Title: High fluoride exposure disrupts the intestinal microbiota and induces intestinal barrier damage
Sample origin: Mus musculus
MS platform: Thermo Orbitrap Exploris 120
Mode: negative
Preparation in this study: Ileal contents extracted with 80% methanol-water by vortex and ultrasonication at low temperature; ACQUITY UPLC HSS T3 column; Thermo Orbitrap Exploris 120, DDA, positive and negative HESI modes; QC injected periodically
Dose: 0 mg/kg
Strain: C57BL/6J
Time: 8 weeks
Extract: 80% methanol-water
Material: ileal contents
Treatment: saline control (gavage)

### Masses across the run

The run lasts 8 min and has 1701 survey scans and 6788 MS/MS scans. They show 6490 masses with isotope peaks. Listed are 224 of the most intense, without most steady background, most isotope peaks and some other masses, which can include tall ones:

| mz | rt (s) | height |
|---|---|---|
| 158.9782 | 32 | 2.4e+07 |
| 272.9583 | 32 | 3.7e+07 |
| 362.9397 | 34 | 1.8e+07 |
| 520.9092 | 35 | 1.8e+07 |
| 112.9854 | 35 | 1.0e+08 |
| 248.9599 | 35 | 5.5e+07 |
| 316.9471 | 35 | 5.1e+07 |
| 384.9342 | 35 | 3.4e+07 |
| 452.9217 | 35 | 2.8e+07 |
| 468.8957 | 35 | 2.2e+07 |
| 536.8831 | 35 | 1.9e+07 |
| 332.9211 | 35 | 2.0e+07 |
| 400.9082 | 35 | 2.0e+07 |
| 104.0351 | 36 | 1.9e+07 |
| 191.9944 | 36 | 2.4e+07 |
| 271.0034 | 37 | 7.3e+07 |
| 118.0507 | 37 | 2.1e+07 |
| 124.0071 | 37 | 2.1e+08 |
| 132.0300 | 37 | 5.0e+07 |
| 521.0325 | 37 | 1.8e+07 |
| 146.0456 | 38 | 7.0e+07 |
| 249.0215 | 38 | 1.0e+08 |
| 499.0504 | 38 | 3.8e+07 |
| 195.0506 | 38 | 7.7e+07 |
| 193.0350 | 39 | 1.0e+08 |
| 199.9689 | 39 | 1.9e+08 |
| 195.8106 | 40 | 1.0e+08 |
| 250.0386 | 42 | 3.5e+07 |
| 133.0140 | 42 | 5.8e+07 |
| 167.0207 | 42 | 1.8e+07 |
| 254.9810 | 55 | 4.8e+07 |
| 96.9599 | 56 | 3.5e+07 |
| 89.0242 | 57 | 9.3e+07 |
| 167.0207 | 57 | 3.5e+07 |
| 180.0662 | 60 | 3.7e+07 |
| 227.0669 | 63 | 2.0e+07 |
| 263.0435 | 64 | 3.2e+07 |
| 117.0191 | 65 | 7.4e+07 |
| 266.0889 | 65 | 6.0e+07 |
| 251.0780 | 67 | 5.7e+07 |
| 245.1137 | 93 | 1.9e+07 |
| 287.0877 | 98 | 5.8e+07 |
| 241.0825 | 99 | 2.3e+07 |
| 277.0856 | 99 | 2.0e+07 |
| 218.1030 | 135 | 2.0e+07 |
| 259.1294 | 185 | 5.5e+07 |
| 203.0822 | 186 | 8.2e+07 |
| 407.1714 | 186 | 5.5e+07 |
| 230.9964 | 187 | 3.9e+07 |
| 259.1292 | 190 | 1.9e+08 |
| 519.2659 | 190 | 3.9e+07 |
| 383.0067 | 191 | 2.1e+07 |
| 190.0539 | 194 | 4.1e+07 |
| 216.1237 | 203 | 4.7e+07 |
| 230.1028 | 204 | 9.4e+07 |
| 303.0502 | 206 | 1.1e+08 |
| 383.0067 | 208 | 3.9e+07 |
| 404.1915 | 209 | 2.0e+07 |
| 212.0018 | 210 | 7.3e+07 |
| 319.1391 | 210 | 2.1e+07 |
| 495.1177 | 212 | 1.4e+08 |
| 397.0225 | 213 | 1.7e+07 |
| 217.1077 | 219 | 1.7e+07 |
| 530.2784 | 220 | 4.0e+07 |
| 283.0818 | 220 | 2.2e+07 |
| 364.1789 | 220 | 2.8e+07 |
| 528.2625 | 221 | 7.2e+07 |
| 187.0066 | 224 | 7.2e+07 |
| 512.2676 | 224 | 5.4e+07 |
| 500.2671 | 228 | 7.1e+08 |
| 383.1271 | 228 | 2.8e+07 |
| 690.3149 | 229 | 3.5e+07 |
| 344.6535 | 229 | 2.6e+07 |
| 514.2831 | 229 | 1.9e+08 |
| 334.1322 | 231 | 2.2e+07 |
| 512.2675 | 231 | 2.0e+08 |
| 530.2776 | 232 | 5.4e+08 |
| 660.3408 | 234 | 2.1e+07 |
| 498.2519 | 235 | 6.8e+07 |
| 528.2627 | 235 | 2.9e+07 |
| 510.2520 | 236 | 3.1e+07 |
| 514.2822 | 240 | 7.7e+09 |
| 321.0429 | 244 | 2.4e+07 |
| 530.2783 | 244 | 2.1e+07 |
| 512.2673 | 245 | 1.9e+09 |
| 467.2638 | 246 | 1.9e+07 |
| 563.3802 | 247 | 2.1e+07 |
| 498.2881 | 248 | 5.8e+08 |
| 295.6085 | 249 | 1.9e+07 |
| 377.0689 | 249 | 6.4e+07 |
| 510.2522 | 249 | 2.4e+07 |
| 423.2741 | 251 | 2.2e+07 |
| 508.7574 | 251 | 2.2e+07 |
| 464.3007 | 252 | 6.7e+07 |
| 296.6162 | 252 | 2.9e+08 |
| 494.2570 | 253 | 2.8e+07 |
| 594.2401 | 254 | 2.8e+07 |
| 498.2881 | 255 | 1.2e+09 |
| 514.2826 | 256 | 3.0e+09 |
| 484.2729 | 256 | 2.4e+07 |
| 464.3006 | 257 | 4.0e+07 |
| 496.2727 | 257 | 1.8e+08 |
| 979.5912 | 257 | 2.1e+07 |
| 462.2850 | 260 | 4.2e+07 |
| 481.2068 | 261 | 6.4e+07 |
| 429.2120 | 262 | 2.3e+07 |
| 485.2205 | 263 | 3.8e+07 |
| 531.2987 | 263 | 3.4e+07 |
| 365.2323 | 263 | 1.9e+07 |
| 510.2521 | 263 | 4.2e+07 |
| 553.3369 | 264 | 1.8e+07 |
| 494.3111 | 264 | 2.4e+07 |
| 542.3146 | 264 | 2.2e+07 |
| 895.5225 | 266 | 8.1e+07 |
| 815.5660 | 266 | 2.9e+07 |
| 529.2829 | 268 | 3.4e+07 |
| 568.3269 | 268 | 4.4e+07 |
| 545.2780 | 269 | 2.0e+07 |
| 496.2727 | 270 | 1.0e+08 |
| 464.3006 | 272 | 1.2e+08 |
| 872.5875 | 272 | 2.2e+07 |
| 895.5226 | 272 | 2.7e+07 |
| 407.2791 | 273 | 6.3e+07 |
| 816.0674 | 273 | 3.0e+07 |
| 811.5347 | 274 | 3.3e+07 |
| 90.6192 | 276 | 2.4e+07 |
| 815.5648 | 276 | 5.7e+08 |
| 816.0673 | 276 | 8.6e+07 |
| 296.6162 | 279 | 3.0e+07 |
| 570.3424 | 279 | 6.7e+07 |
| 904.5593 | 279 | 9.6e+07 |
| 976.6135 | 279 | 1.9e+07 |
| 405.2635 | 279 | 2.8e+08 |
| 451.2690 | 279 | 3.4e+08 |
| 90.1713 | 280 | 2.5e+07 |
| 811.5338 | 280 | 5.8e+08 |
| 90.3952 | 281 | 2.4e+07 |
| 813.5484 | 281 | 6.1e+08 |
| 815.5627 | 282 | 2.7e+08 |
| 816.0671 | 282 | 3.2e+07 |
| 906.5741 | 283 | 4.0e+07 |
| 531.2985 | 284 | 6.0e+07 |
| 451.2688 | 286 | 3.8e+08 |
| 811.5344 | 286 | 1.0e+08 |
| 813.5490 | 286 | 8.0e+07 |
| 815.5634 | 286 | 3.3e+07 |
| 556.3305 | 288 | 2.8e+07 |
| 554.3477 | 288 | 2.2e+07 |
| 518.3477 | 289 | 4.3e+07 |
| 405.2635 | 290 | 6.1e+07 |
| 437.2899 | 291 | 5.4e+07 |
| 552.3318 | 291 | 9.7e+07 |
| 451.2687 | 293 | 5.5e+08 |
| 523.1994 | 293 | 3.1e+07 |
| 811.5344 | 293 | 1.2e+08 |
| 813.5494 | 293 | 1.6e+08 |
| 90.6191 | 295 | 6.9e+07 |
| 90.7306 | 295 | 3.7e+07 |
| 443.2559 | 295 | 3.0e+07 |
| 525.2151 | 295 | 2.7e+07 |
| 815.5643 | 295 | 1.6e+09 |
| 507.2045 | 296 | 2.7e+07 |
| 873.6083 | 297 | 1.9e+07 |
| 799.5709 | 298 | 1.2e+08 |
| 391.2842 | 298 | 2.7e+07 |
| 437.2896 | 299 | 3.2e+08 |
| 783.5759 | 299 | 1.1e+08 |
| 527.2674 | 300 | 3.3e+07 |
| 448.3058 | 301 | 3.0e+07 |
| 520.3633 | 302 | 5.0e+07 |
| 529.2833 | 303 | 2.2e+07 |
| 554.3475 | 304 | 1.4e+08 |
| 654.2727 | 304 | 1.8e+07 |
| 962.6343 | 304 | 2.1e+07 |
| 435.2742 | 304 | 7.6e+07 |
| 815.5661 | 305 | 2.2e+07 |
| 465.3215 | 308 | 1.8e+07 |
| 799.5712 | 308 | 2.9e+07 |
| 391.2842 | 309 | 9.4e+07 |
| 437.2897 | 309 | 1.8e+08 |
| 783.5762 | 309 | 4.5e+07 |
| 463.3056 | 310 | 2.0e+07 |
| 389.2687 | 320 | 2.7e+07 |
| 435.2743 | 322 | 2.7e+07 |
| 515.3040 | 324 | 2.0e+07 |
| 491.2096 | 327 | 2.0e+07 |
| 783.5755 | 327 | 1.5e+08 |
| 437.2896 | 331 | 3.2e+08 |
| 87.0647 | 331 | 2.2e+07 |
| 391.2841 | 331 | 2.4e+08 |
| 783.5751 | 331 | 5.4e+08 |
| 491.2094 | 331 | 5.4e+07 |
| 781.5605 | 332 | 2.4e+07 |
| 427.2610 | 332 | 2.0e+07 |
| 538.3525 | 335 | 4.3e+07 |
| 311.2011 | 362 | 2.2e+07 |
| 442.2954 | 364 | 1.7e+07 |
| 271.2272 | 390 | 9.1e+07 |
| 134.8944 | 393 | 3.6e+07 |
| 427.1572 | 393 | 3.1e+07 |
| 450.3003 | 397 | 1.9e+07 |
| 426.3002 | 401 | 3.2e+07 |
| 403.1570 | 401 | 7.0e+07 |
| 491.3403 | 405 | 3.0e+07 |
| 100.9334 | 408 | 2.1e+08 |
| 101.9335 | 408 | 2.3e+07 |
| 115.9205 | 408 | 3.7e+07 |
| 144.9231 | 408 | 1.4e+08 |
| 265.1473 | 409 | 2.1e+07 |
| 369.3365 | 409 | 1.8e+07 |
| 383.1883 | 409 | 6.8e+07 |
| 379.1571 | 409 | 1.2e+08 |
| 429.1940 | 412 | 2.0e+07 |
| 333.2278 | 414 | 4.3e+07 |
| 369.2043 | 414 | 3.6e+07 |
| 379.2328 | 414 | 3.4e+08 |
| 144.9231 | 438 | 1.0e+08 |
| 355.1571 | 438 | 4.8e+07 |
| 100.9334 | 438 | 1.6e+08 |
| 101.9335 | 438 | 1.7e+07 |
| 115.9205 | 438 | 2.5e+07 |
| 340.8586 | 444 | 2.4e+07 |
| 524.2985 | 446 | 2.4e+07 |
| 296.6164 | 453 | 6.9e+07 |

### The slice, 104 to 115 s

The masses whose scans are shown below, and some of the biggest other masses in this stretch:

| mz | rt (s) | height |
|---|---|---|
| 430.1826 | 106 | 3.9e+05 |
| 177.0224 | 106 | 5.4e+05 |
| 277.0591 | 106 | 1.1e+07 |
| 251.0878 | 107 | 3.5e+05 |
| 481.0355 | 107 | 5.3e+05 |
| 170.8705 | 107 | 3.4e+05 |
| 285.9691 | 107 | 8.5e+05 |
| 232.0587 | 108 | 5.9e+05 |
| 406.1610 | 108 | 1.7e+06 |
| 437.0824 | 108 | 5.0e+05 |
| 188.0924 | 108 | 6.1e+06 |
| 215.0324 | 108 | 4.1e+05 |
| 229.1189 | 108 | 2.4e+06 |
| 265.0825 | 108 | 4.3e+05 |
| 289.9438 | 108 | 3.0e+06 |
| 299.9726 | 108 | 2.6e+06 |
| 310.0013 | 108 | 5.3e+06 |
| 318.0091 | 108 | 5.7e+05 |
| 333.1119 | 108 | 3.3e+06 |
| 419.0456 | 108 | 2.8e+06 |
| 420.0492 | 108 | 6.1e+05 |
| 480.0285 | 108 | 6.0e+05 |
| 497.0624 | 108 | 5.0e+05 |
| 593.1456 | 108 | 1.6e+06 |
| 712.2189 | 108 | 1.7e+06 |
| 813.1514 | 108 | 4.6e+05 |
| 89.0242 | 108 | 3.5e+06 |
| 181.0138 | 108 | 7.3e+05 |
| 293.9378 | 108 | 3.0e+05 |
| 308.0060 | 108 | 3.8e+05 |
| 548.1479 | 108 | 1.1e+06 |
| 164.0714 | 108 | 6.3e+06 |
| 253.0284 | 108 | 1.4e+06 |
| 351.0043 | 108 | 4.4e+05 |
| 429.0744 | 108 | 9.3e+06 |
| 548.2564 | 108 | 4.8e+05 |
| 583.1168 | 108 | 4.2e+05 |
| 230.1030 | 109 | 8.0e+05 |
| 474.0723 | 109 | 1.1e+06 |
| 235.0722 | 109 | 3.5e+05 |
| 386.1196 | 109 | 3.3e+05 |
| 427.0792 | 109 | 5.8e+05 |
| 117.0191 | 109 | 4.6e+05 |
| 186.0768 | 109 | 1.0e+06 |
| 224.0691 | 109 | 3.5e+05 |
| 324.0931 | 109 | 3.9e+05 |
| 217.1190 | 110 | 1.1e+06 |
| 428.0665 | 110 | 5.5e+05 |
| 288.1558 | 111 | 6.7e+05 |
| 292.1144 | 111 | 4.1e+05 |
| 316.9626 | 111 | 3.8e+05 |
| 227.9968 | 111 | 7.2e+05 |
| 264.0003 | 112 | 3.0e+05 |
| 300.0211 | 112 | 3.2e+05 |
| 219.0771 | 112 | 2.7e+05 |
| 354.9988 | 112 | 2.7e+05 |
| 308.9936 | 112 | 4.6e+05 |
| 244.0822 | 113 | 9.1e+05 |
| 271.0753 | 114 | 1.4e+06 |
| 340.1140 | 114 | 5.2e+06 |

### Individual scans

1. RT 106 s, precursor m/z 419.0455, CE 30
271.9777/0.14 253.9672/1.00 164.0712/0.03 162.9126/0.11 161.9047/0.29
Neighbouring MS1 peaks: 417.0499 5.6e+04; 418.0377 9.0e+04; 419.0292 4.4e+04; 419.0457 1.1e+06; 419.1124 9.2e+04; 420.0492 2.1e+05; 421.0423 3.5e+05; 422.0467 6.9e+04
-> Likely inorganic or metal-containing ion.

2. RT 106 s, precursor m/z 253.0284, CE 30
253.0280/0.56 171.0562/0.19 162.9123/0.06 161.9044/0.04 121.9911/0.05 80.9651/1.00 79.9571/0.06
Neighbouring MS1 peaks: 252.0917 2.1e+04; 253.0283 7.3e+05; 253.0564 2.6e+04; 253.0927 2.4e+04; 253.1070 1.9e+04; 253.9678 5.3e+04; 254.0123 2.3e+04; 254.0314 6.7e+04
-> C10H9N2O4S-; most likely C10H10N2O4S as [M-H]-. No structure assigned.
Annotated peaks: 80.9651 = HO3S-; 121.9911 = C2H4NO3S-; 171.0562 = C10H7N2O-; 253.0280 = C10H9N2O4S- (precursor)

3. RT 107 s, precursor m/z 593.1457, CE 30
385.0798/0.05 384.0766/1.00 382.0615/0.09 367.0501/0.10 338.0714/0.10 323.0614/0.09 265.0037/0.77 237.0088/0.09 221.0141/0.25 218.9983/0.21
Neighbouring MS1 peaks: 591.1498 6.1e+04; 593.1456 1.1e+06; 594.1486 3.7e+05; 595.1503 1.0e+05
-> Precursor ion composition C23H28ClF2N4O10-; no structure assigned.
Annotated peaks: 221.0141 = C4H8ClF2N2O4-

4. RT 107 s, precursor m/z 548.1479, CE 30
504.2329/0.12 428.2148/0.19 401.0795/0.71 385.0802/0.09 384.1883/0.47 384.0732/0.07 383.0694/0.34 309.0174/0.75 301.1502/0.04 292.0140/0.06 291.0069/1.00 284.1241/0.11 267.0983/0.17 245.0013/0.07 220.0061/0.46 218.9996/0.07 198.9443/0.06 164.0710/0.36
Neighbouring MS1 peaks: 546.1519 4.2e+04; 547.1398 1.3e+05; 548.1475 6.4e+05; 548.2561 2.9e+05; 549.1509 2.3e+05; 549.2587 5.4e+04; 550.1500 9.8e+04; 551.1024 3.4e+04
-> Unassigned.

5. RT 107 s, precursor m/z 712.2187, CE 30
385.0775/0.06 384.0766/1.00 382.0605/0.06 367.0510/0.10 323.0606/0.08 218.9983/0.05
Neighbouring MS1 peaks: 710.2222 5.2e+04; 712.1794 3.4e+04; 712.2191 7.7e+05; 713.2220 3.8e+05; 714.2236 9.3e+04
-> Ranked ion formulas (unconfirmed): C30H38N3O17-, score 0.68. If right, neutral C30H39N3O17, [M-H]-.

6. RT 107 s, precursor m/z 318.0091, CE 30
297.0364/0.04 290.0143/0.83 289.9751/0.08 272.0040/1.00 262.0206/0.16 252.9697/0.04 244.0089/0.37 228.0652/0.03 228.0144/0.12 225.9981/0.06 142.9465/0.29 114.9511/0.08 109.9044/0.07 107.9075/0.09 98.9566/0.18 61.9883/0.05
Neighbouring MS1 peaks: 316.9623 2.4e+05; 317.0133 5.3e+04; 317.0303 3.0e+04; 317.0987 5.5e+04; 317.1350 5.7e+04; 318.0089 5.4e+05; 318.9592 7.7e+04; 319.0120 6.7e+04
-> Ranked ion formulas (unconfirmed): C10H8NO11-, score 0.84. If C10H8NO11-: fragment formulas: 290.0143 C9H8NO10-, 272.0040 C9H6NO9-, 262.0206 C8H8NO9-, 244.0089 C8H6NO8-, 228.0144 C8H6NO7-. Precursor loses CO to 290.0143, CH2O2 to 272.0040, C2H2O3 to 244.0089.

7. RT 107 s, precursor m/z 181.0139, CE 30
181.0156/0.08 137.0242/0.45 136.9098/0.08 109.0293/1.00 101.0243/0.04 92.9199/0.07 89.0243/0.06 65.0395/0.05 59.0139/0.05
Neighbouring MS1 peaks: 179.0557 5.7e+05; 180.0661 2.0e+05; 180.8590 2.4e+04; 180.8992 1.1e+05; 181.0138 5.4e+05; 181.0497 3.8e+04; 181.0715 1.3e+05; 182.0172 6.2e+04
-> C8H5O5-; most likely C8H6O5 as [M-H]-. No structure assigned.
Annotated peaks: 65.0395 = C5H5-; 109.0293 = C6H5O2-; 137.0242 = C7H5O3-; 181.0156 = C8H5O5- (precursor)

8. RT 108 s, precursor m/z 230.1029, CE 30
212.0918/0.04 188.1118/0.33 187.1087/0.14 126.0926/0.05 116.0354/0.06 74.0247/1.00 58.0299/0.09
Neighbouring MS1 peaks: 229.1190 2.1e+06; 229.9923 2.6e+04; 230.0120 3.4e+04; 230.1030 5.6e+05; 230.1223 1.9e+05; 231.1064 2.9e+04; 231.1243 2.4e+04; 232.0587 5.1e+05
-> C10H16NO5-; most likely C10H17NO5 as [M-H]-. No structure assigned. Likely class: Carboxylic acids and derivatives.
Annotated peaks: 58.0299 = C2H4NO-; 74.0247 = C2H4NO2-; 116.0354 = C4H6NO3-; 126.0926 = C7H12NO-; 212.0918 = C10H14NO4-

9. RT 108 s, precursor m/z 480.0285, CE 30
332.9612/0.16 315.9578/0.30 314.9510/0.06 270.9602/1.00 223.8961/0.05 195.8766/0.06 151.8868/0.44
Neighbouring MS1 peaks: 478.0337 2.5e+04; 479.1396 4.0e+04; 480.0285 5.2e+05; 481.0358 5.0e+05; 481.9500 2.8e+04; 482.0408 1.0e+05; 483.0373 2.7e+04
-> Likely inorganic or metal-containing ion.

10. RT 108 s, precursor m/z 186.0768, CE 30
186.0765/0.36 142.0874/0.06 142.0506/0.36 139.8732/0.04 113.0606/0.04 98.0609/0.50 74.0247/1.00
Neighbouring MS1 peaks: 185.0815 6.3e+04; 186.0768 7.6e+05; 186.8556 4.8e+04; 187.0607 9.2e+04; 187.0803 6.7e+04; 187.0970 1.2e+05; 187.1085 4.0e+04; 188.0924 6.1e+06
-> C8H12NO4-; most likely C8H13NO4 as [M-H]-. No structure assigned. Likely class: Carboxylic acids and derivatives.
Candidates for C8H13NO4 [M-H]-, with the chance of each: CC(O)CC=CC(=O)NCC(=O)O (in silico): 15%; other: 85%
Annotated peaks: 74.0247 = C2H4NO2-; 98.0609 = C5H8NO-; 113.0606 = C6H9O2-; 142.0506 = C6H8NO3-; 142.0874 = C7H12NO2-; 186.0765 = C8H12NO4- (precursor)

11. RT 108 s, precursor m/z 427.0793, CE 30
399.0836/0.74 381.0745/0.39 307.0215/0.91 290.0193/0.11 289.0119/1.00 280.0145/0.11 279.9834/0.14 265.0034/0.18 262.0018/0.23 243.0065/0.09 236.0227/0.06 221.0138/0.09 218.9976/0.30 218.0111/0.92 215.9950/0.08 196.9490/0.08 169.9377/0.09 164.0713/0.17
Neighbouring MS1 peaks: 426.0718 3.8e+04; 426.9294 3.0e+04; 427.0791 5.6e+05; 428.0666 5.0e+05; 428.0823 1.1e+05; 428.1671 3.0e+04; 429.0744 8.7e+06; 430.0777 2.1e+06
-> Precursor loses CO to 399.0836, CH2O2 to 381.0745.

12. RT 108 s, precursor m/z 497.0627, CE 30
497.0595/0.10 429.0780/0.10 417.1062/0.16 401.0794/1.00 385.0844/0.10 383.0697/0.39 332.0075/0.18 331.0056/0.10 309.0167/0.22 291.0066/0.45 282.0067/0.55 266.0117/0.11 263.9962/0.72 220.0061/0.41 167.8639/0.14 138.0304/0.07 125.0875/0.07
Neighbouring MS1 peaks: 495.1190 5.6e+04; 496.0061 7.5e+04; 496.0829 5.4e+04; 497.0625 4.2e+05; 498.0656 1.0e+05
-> Precursor loses SO3 to 417.1062.

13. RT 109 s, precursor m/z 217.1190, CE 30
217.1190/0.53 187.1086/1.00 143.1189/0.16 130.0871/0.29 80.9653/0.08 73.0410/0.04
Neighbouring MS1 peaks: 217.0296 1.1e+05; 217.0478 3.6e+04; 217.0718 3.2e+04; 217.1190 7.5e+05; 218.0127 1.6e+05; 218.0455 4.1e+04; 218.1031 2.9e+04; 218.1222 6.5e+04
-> Likely Serylleucine, CC(C)CC(NC(=O)C(N)CO)C(=O)O or a close isomer (C9H18N2O4, [M-H]-). Likely class: Carboxylic acids and derivatives.
Candidates for C9H18N2O4 [M-H]-, with the chance of each: Serylleucine, CC(C)CC(NC(=O)C(N)CO)C(=O)O: 39%; Ser-Ile, CCC(C)C(NC(=O)C(N)CO)C(=O)O: 12%; other: 49%
Annotated peaks: 73.0410 = C2H5N2O-; 130.0871 = C6H12NO2-; 143.1189 = C7H15N2O-; 187.1086 = C8H15N2O3-; 217.1190 = C9H17N2O4- (precursor)

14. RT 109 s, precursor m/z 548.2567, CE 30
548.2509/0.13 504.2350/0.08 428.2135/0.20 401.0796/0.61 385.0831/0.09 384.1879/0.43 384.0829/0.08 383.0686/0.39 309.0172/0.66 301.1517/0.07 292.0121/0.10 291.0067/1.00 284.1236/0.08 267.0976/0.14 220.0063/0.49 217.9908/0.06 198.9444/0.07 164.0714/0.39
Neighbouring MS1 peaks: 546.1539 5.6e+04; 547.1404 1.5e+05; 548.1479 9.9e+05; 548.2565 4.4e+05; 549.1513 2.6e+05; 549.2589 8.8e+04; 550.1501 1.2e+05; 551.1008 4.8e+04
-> Best ion formula, uncertain: C22H38N5O11-. The spectrum may be mixed.

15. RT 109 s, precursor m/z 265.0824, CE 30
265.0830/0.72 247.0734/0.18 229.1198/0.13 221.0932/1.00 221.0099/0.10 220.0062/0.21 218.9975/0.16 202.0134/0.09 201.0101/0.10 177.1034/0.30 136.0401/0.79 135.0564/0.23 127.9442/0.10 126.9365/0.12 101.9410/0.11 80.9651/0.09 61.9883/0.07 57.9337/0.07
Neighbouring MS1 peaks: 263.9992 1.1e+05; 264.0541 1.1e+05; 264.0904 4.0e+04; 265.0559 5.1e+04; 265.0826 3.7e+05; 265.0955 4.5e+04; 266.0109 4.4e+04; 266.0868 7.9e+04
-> Ion formula C12H13N2O5-; adduct and structure open. Likely class: Carboxylic acids and derivatives.
Annotated peaks: 135.0564 = C7H7N2O-; 136.0401 = C7H6NO2-; 177.1034 = C10H13N2O-; 221.0932 = C11H13N2O3-; 265.0830 = C12H13N2O5- (precursor)

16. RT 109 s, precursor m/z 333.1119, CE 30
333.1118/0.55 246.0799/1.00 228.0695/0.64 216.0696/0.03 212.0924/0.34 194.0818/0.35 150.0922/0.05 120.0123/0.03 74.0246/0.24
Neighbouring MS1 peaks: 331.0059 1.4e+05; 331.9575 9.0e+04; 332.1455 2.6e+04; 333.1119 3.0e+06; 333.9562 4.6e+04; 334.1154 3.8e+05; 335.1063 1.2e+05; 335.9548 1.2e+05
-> C13H21N2O6S-; most likely C13H22N2O6S as [M-H]-. No structure assigned. Likely class: Carboxylic acids and derivatives.
Annotated peaks: 74.0246 = C2H4NO2-; 150.0922 = C9H12NO-; 194.0818 = C10H12NO3-; 212.0924 = C10H14NO4-; 228.0695 = C10H14NO3S-; 246.0799 = C10H16NO4S-; 333.1118 = C13H21N2O6S- (precursor)

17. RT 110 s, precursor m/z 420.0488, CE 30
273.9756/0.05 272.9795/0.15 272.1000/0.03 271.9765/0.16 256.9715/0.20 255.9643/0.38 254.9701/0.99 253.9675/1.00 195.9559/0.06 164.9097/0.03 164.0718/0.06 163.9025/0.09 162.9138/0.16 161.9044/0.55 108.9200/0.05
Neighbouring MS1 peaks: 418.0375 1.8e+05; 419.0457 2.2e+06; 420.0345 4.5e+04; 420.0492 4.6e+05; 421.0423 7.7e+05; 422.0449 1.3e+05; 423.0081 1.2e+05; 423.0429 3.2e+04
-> Likely inorganic or metal-containing ion.

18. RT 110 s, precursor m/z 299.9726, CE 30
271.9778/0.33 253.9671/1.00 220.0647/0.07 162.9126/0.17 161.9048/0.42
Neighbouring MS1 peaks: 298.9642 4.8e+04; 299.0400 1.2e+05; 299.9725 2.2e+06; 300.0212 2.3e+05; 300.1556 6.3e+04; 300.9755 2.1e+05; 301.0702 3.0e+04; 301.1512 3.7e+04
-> Likely inorganic or metal-containing ion.

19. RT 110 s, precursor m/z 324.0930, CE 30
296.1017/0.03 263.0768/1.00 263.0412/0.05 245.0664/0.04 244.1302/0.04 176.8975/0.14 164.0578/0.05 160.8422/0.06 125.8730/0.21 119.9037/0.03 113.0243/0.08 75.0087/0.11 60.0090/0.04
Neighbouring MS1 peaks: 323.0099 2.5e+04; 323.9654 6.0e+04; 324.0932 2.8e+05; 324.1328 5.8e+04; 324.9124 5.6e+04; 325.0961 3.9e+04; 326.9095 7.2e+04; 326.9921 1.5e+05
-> Best ion formula, uncertain: C11H18NO10-.
Annotated peaks: 75.0087 = C2H3O3-; 113.0243 = C5H5O3-; 263.0412 = C9H11O9-; 263.0768 = C10H15O8-

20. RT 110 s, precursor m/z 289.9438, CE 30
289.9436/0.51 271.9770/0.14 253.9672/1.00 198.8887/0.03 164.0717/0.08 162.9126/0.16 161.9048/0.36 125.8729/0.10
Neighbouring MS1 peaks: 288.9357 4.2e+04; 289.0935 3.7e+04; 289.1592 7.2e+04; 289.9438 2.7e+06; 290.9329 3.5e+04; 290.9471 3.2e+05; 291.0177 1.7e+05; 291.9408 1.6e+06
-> Likely inorganic or metal-containing ion.

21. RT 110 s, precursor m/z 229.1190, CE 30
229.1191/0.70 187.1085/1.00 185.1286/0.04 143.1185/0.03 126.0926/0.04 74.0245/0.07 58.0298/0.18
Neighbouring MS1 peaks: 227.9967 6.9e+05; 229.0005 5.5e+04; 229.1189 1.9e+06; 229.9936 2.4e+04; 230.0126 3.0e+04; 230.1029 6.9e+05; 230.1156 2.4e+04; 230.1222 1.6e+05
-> Ion formula C10H17N2O4-; adduct and structure open. Likely class: Carboxylic acids and derivatives.
Annotated peaks: 58.0298 = C2H4NO-; 74.0245 = C2H4NO2-; 185.1286 = C9H17N2O2-; 187.1085 = C8H15N2O3-; 229.1191 = C10H17N2O4- (precursor)

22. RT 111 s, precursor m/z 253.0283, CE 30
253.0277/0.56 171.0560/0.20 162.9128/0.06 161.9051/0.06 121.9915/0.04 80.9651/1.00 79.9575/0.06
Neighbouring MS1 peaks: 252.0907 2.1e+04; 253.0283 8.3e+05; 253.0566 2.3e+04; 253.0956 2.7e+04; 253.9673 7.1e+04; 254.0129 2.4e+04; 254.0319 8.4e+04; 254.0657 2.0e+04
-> C10H9N2O4S-; most likely C10H10N2O4S as [M-H]-. No structure assigned.
Annotated peaks: 80.9651 = HO3S-; 121.9915 = C2H4NO3S-; 171.0560 = C10H7N2O-; 253.0277 = C10H9N2O4S- (precursor)

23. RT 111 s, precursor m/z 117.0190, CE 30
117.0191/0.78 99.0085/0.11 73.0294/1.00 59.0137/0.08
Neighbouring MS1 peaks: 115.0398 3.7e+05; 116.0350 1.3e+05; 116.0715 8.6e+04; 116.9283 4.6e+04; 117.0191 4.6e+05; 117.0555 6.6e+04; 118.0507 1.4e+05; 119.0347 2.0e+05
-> Ion formula C4H5O4-; adduct and structure open.
Annotated peaks: 59.0137 = C2H3O2-; 73.0294 = C3H5O2-; 99.0085 = C4H3O3-; 117.0191 = C4H5O4- (precursor)

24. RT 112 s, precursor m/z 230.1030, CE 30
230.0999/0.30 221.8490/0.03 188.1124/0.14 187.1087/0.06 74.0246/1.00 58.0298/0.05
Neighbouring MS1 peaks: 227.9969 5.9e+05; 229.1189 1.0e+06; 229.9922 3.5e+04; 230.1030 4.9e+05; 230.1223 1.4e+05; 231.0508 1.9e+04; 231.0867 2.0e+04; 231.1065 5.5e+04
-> C10H16NO5-; most likely C10H17NO5 as [M-H]-. No structure assigned.
Annotated peaks: 58.0298 = C2H4NO-; 74.0246 = C2H4NO2-

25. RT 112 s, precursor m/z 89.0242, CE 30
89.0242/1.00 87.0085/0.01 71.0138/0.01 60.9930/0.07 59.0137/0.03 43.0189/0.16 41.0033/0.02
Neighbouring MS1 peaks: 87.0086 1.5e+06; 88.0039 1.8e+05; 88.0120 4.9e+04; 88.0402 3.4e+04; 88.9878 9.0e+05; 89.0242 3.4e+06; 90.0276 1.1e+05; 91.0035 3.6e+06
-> Ion formula C3H5O3-; adduct and structure open.
Annotated peaks: 41.0033 = C2HO-; 43.0189 = C2H3O-; 59.0137 = C2H3O2-; 60.9930 = CHO3-; 71.0138 = C3H3O2-; 89.0242 = C3H5O3- (precursor)

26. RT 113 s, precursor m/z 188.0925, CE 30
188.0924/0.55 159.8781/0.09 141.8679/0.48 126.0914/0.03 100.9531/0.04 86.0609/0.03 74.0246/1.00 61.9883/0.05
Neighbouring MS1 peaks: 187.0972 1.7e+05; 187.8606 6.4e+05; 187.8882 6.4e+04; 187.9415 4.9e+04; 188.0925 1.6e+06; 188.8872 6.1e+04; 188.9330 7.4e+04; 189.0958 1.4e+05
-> C8H14NO4-; most likely C8H15NO4 as [M-H]-. No structure assigned.
Candidates for C8H15NO4 [M-H]-, with the chance of each: 5-hydroxyhexanoylglycine, CC(O)CCCC(=O)NCC(=O)O: 21%; 2-(6-hydroxyhexanoylamino)acetic acid, O=C(O)CNC(=O)CCCCCO (in silico): 11%; 4-hydroxyhexanoylglycine, CCC(O)CCC(=O)NCC(=O)O: 5%; other: 63%
Annotated peaks: 74.0246 = C2H4NO2-; 188.0924 = C8H14NO4- (precursor)

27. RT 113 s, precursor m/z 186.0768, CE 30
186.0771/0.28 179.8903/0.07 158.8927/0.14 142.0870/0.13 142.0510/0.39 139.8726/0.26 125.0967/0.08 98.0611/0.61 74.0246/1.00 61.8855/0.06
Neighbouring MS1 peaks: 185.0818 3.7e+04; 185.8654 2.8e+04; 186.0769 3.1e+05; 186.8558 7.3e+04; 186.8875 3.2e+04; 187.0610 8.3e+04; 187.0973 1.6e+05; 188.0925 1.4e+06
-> C8H12NO4-; most likely C8H13NO4 as [M-H]-. No structure assigned.
Candidates for C8H13NO4 [M-H]-, with the chance of each: CC(O)CC=CC(=O)NCC(=O)O (in silico): 15%; other: 85%
Annotated peaks: 74.0246 = C2H4NO2-; 98.0611 = C5H8NO-; 142.0510 = C6H8NO3-; 142.0870 = C7H12NO2-; 186.0771 = C8H12NO4- (precursor)

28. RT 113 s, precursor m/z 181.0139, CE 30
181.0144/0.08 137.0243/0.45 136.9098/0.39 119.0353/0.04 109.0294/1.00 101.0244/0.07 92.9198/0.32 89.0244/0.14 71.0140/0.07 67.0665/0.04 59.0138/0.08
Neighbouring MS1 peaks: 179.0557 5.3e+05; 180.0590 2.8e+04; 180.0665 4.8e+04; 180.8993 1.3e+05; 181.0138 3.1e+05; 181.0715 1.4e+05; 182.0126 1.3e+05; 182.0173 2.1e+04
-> C8H5O5-; most likely C8H6O5 as [M-H]-. No structure assigned.
Annotated peaks: 109.0294 = C6H5O2-; 137.0243 = C7H5O3-; 181.0144 = C8H5O5- (precursor)

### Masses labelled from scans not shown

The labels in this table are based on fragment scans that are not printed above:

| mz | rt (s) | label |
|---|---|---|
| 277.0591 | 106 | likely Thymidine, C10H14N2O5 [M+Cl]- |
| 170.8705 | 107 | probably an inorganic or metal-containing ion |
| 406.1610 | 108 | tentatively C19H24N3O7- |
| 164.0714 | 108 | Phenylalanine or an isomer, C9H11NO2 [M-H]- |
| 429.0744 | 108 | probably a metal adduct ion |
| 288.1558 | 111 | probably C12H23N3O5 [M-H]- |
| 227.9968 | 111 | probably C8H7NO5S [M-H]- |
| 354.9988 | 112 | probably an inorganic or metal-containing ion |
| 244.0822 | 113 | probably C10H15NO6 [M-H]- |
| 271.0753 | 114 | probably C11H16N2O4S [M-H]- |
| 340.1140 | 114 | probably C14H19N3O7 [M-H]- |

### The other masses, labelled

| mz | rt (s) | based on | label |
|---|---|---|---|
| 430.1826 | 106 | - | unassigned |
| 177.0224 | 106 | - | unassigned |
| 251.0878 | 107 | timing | probably [M+NO3]- of the molecule that gives 188.0924 (C8H15NO4) |
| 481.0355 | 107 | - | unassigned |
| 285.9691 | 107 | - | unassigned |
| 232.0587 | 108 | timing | probably [M-H+HCOONa]- of the molecule that gives 164.0714 (Phenylalanine or an isomer) |
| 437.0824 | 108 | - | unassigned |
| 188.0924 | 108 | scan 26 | probably C8H15NO4 [M-H]- |
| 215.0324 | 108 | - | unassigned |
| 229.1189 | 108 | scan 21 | C10H17N2O4- |
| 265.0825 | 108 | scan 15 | C12H13N2O5- |
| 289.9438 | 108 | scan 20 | probably an inorganic or metal-containing ion |
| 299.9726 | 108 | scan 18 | probably an inorganic or metal-containing ion |
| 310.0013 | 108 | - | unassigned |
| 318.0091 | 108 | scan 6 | unassigned |
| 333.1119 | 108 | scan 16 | probably C13H22N2O6S [M-H]- |
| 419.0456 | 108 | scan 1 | probably an inorganic or metal-containing ion |
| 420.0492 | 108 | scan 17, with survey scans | probably an isotope peak of 419.0456 |
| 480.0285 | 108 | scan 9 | probably an inorganic or metal-containing ion |
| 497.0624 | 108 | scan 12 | unassigned |
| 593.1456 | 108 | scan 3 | C23H28ClF2N4O10- |
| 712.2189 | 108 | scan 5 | unassigned |
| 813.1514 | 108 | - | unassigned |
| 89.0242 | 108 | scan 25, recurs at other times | C3H5O3- (perhaps background, or a peak's tail) |
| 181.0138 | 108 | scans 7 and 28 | probably C8H6O5 [M-H]- |
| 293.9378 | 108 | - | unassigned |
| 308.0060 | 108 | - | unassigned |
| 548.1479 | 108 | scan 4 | unassigned |
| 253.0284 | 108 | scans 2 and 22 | probably C10H10N2O4S [M-H]- |
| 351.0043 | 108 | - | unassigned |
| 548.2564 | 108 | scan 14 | tentatively C22H38N5O11- (the spectrum may be mixed) |
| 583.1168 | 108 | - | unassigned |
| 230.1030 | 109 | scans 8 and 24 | probably C10H17NO5 [M-H]- |
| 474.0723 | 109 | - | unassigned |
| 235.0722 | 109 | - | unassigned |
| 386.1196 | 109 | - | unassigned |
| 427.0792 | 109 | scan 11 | unassigned |
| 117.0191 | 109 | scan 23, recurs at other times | C4H5O4- (perhaps background, or a peak's tail) |
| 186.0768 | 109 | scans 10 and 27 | probably C8H13NO4 [M-H]- |
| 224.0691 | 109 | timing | probably [M+Cl]- of the molecule that gives 188.0924 (C8H15NO4) |
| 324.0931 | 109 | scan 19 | tentatively C11H18NO10- |
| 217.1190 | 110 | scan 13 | likely Serylleucine or an isomer, C9H18N2O4 [M-H]- |
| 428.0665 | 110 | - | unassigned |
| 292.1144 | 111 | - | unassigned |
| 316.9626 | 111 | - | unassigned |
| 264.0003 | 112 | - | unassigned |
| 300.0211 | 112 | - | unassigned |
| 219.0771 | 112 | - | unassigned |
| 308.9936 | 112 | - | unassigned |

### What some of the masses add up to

- At 108 s, 3 masses probably come from one molecule, C8H15NO4: 188.0924 [M-H]-, 224.0691 [M+Cl]- and 251.0878 [M+NO3]-.
- At 108 s, 2 masses probably come from one molecule, Phenylalanine or an isomer (C9H11NO2): 164.0714 [M-H]- and 232.0587 [M-H+HCOONa]-.